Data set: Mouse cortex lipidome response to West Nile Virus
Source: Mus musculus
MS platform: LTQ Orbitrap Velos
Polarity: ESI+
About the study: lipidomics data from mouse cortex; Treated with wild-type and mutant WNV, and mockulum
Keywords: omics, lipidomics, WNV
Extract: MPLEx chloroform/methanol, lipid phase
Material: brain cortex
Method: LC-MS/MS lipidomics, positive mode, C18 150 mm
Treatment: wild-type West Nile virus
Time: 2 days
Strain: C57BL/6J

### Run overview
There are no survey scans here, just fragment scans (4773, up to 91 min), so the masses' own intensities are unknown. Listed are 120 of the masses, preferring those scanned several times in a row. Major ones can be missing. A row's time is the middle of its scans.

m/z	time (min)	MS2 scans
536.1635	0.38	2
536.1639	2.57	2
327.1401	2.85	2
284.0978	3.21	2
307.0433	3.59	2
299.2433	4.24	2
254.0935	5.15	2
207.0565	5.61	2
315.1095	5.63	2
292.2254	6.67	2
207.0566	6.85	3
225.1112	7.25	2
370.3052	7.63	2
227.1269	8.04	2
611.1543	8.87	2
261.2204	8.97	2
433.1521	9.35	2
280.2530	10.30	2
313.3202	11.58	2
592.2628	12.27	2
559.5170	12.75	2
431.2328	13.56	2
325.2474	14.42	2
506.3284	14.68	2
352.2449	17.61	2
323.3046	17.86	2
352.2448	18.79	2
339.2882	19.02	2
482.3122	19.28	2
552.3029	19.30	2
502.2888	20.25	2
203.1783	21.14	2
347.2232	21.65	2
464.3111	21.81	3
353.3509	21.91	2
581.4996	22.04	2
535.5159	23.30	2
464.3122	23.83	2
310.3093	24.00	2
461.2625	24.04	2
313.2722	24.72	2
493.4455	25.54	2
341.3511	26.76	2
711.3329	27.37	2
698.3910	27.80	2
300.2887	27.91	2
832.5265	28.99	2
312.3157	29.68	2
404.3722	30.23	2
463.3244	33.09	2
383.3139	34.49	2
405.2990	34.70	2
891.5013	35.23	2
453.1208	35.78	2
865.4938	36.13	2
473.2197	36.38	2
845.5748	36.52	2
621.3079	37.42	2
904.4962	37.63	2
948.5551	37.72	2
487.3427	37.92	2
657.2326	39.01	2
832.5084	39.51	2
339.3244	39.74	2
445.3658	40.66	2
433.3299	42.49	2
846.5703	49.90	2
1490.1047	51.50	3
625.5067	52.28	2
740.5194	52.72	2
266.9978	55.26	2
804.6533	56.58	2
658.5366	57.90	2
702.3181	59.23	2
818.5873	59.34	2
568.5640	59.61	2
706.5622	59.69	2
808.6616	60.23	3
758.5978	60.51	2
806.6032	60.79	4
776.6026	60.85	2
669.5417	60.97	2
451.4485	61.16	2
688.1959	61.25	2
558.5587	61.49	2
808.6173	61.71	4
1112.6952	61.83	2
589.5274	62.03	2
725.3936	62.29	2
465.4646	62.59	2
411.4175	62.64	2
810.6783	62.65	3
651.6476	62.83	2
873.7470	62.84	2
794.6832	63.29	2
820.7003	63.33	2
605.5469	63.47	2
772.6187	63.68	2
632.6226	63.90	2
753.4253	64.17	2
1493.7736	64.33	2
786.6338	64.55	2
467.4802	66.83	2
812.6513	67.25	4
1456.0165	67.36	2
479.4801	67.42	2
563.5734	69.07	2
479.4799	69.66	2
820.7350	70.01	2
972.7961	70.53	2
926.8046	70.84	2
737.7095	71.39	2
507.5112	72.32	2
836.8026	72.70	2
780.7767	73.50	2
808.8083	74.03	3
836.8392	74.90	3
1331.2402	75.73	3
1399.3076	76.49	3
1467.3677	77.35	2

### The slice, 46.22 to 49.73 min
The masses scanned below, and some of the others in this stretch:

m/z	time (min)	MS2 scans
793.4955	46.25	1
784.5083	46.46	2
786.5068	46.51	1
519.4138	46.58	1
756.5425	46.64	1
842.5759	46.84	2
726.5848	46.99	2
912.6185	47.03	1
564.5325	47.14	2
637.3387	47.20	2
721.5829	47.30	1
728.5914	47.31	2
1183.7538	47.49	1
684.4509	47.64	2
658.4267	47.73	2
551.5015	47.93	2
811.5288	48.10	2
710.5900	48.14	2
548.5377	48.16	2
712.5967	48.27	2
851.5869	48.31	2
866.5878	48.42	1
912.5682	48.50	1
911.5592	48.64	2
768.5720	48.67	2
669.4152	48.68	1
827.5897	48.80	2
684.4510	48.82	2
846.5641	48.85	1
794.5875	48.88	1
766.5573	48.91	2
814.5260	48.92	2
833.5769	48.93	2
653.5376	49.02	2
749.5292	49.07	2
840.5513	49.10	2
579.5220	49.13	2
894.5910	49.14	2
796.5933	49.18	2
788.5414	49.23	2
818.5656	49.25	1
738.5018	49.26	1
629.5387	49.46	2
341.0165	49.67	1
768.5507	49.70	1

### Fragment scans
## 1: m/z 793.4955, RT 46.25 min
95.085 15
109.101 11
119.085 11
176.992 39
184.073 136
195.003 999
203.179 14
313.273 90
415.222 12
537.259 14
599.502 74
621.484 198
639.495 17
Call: C42H75NaO10P+; most likely C42H75O10P as [M+Na]+. No structure assigned. Likely class: Glycerophospholipids.
Fragment ions:
313.273: C19H37O3+
195.003: C3H9NaO6P+

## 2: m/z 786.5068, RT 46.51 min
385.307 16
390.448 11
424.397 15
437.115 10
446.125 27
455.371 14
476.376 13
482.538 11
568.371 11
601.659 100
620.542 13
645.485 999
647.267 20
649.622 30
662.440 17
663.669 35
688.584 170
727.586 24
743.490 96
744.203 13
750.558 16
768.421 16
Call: Fragments are those of a phosphatidylethanolamine. Mass fits PE 40:9, C45H72NO8P, as [M+H]+.

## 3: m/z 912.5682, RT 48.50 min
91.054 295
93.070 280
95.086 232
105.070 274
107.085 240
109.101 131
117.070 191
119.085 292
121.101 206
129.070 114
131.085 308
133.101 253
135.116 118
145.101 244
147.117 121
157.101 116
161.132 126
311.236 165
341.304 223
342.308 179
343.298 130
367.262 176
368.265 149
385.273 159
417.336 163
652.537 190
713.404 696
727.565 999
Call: A weak lead: PI 40:6, C49H83O13P, [M+H]+. The selected precursor is its M+1 isotope peak.

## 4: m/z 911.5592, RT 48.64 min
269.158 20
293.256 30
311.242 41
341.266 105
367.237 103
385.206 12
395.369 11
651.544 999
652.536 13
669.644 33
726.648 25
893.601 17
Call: C49H84O13P+; most likely C49H83O13P as [M+H]+. No structure assigned. Likely class: Glycerophospholipids. A better scan would help confirm this.
Fragment ions:
651.544: C40H76O4P+
367.237: C21H36O3P+

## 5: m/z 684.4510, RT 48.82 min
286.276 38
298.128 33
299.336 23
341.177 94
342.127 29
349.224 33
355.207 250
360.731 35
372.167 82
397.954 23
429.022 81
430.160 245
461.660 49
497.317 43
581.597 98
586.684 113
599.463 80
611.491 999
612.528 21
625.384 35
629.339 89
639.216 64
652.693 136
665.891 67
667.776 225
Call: Likely siloxane background ion. A better scan would help confirm this.

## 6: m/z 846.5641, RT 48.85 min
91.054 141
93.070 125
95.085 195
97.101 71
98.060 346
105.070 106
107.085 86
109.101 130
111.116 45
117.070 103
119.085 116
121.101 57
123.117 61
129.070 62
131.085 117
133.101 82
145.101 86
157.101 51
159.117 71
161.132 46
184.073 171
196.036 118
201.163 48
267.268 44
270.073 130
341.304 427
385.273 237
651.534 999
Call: Low-mass fragments fit 159.117 C12H15+, 157.101 C12H13+, 145.101 C11H13+, 133.101 C10H13+, 131.085 C10H11+, 129.070 C10H9+, 123.117 C9H15+, 121.101 C9H13+, 119.085 C9H11+, 117.070 C9H9+, 109.101 C8H13+, 107.085 C8H11+, 105.070 C8H9+, 98.060 C5H8NO+, 97.101 C7H13+, 95.085 C7H11+, 93.070 C7H9+, 91.054 C7H7+.

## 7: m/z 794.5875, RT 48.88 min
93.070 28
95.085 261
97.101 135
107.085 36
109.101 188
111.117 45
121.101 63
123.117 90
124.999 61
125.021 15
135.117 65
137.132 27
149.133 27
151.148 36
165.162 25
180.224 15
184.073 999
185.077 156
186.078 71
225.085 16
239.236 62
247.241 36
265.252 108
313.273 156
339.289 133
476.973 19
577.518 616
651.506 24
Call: Low-mass fragments fit 135.117 C10H15+, 123.117 C9H15+, 121.101 C9H13+, 109.101 C8H13+, 97.101 C7H13+, 95.085 C7H11+.

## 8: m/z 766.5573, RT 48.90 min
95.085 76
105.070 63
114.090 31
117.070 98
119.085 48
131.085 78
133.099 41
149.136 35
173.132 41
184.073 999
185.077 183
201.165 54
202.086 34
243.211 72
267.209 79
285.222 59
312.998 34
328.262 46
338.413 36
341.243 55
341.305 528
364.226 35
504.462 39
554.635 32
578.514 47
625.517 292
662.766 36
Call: Best ion formula, uncertain: C40H81NO10P+. A better scan would help confirm this.
Fragment ions:
625.517: C34H74O7P+
578.514: C36H68NO4+
341.305: C21H41O3+
341.243: C16H38O5P+
328.262: C22H34NO+
285.222: C20H29O+
267.209: C13H32O3P+
243.211: C18H27+
184.073: C5H15NO4P+
173.132: C13H17+
131.085: C10H11+
119.085: C9H11+
117.070: C9H9+
105.070: C8H9+
95.085: C7H11+

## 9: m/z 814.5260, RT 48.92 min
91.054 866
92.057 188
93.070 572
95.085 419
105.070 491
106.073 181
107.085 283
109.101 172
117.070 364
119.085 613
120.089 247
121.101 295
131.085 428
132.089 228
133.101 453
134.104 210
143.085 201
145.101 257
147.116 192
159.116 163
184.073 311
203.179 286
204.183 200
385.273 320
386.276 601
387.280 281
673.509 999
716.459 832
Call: Best ion formula, uncertain: C47H75NO8P+. The selected precursor is its M+2 isotope peak.

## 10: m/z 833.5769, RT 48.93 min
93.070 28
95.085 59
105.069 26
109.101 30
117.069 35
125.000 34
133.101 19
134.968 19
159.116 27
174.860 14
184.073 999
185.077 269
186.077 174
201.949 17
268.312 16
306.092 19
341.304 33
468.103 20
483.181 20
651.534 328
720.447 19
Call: A weak lead: PE 42:8, C47H78NO8P, [M+NH4]+. A better scan would help confirm this.
Fragment ions:
184.073: C5H15NO4P+
95.085: C7H11+

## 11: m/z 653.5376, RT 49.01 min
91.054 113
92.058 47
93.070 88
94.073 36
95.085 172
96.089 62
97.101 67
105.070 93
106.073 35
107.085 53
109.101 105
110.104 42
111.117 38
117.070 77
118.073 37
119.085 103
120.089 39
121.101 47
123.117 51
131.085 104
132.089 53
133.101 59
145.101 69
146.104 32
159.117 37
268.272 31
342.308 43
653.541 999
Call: Low-mass fragments fit 159.117 C12H15+, 145.101 C11H13+, 133.101 C10H13+, 131.085 C10H11+, 123.117 C9H15+, 121.101 C9H13+, 119.085 C9H11+, 117.070 C9H9+, 111.117 C8H15+, 109.101 C8H13+, 107.085 C8H11+, 105.070 C8H9+, 97.101 C7H13+, 95.085 C7H11+, 93.070 C7H9+, 91.054 C7H7+. Possible markers: 91.054 (benzyl or tropylium).

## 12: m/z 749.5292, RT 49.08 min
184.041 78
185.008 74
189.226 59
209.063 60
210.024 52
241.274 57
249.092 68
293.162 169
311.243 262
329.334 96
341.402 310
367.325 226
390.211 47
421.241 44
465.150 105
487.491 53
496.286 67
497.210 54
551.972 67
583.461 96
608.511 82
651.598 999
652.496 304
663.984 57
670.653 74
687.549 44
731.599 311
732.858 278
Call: Best ion formula, uncertain: C40H78O10P+. A better scan would help confirm this. Some main peaks are unassigned, so the spectrum may be mixed.

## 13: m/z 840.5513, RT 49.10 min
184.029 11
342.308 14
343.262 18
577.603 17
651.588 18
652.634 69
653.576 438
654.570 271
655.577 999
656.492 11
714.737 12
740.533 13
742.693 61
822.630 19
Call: Composition C49H79NO8P+; not identified further. A better scan would help confirm this.

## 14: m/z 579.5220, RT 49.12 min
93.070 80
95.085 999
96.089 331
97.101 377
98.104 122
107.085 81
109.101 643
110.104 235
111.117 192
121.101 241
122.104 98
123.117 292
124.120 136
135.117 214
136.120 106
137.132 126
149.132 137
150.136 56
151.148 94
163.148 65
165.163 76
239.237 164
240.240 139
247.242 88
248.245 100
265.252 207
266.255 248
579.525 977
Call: Low-mass fragments fit 165.163 C12H21+, 163.148 C12H19+, 151.148 C11H19+, 149.132 C11H17+, 137.132 C10H17+, 135.117 C10H15+, 123.117 C9H15+, 121.101 C9H13+, 111.117 C8H15+, 109.101 C8H13+, 107.085 C8H11+, 97.101 C7H13+, 95.085 C7H11+, 93.070 C7H9+. Ranked ion formulas (unconfirmed): C39H67N2O+, score 0.30.

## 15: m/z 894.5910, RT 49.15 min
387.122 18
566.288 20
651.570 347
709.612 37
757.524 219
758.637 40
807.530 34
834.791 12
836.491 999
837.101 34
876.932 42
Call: Best ion formula, uncertain: C49H84NO13+. Some main peaks are unassigned, so the spectrum may be mixed.

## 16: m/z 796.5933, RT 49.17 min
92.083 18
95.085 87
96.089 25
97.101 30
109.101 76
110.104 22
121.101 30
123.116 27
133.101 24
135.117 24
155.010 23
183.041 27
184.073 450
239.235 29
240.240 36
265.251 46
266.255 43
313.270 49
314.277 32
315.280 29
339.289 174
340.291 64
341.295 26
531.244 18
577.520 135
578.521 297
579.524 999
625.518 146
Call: Low-mass fragments fit 109.101 C8H13+, 95.085 C7H11+.

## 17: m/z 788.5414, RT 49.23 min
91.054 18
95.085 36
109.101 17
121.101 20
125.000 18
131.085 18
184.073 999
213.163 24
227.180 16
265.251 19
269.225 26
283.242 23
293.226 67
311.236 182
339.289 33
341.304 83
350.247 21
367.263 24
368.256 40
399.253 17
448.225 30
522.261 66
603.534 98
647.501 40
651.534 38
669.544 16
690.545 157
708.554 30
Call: C42H79NO10P+; most likely C42H78NO10P as [M+H]+. No structure assigned. Likely class: Glycerophospholipids.
Fragment ions:
690.545: C38H77NO7P+ (loss of C4H2O3)
603.534: C39H71O4+
341.304: C21H41O3+
311.236: C22H31O+
293.226: C22H29+
184.073: C5H15NO4P+

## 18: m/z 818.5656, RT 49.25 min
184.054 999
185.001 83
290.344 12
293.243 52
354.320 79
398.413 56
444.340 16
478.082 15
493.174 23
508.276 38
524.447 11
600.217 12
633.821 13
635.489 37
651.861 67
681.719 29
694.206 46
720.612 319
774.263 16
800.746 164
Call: Best ion formula, uncertain: C47H81NO8P+. A better scan would help confirm this. Some main peaks are unassigned, so the spectrum may be mixed.

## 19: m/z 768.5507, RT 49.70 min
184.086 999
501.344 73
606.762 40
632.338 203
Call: Best ion formula, uncertain: C43H79NO8P+.

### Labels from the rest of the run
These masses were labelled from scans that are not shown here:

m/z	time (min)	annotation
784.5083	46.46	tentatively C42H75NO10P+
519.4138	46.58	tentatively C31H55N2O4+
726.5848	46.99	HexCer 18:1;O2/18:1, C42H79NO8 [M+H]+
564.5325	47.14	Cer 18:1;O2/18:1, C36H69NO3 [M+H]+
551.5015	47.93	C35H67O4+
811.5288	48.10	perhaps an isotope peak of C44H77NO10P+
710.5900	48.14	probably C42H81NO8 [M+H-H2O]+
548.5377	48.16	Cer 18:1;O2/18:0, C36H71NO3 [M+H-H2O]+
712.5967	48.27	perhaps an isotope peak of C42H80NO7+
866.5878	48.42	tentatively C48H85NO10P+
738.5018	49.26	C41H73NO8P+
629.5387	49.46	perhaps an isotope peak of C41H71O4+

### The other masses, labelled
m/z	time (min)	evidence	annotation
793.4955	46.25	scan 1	probably C42H75O10P [M+Na]+
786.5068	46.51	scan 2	PE 40:9, C45H72NO8P [M+H]+
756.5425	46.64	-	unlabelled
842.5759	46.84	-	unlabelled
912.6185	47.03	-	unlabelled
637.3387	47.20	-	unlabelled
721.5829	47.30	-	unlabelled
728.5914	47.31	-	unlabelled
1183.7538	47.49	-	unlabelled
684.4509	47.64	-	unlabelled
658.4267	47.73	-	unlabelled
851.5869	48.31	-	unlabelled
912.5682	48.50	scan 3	perhaps an isotope peak of C49H84O13P+
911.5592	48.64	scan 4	probably C49H83O13P [M+H]+
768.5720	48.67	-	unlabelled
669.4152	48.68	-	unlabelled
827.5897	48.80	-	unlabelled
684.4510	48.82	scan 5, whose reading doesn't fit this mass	unlabelled
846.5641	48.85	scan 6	unlabelled
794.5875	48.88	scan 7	unlabelled
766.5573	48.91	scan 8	tentatively C40H81NO10P+
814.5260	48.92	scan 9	perhaps an isotope peak of C47H75NO8P+
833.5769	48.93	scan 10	tentatively PE 42:8, C47H78NO8P [M+NH4]+
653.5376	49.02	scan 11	unlabelled
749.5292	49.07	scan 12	tentatively C40H78O10P+ (the spectrum may be mixed)
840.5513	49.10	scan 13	probably C49H79NO8P+
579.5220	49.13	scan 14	unlabelled
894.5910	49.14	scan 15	tentatively C49H84NO13+ (the spectrum may be mixed)
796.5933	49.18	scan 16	unlabelled
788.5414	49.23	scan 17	probably C42H78NO10P [M+H]+
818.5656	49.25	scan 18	tentatively C47H81NO8P+ (the spectrum may be mixed)
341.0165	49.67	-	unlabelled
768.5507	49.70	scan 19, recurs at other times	tentatively C43H79NO8P+ (perhaps background, or a peak's tail)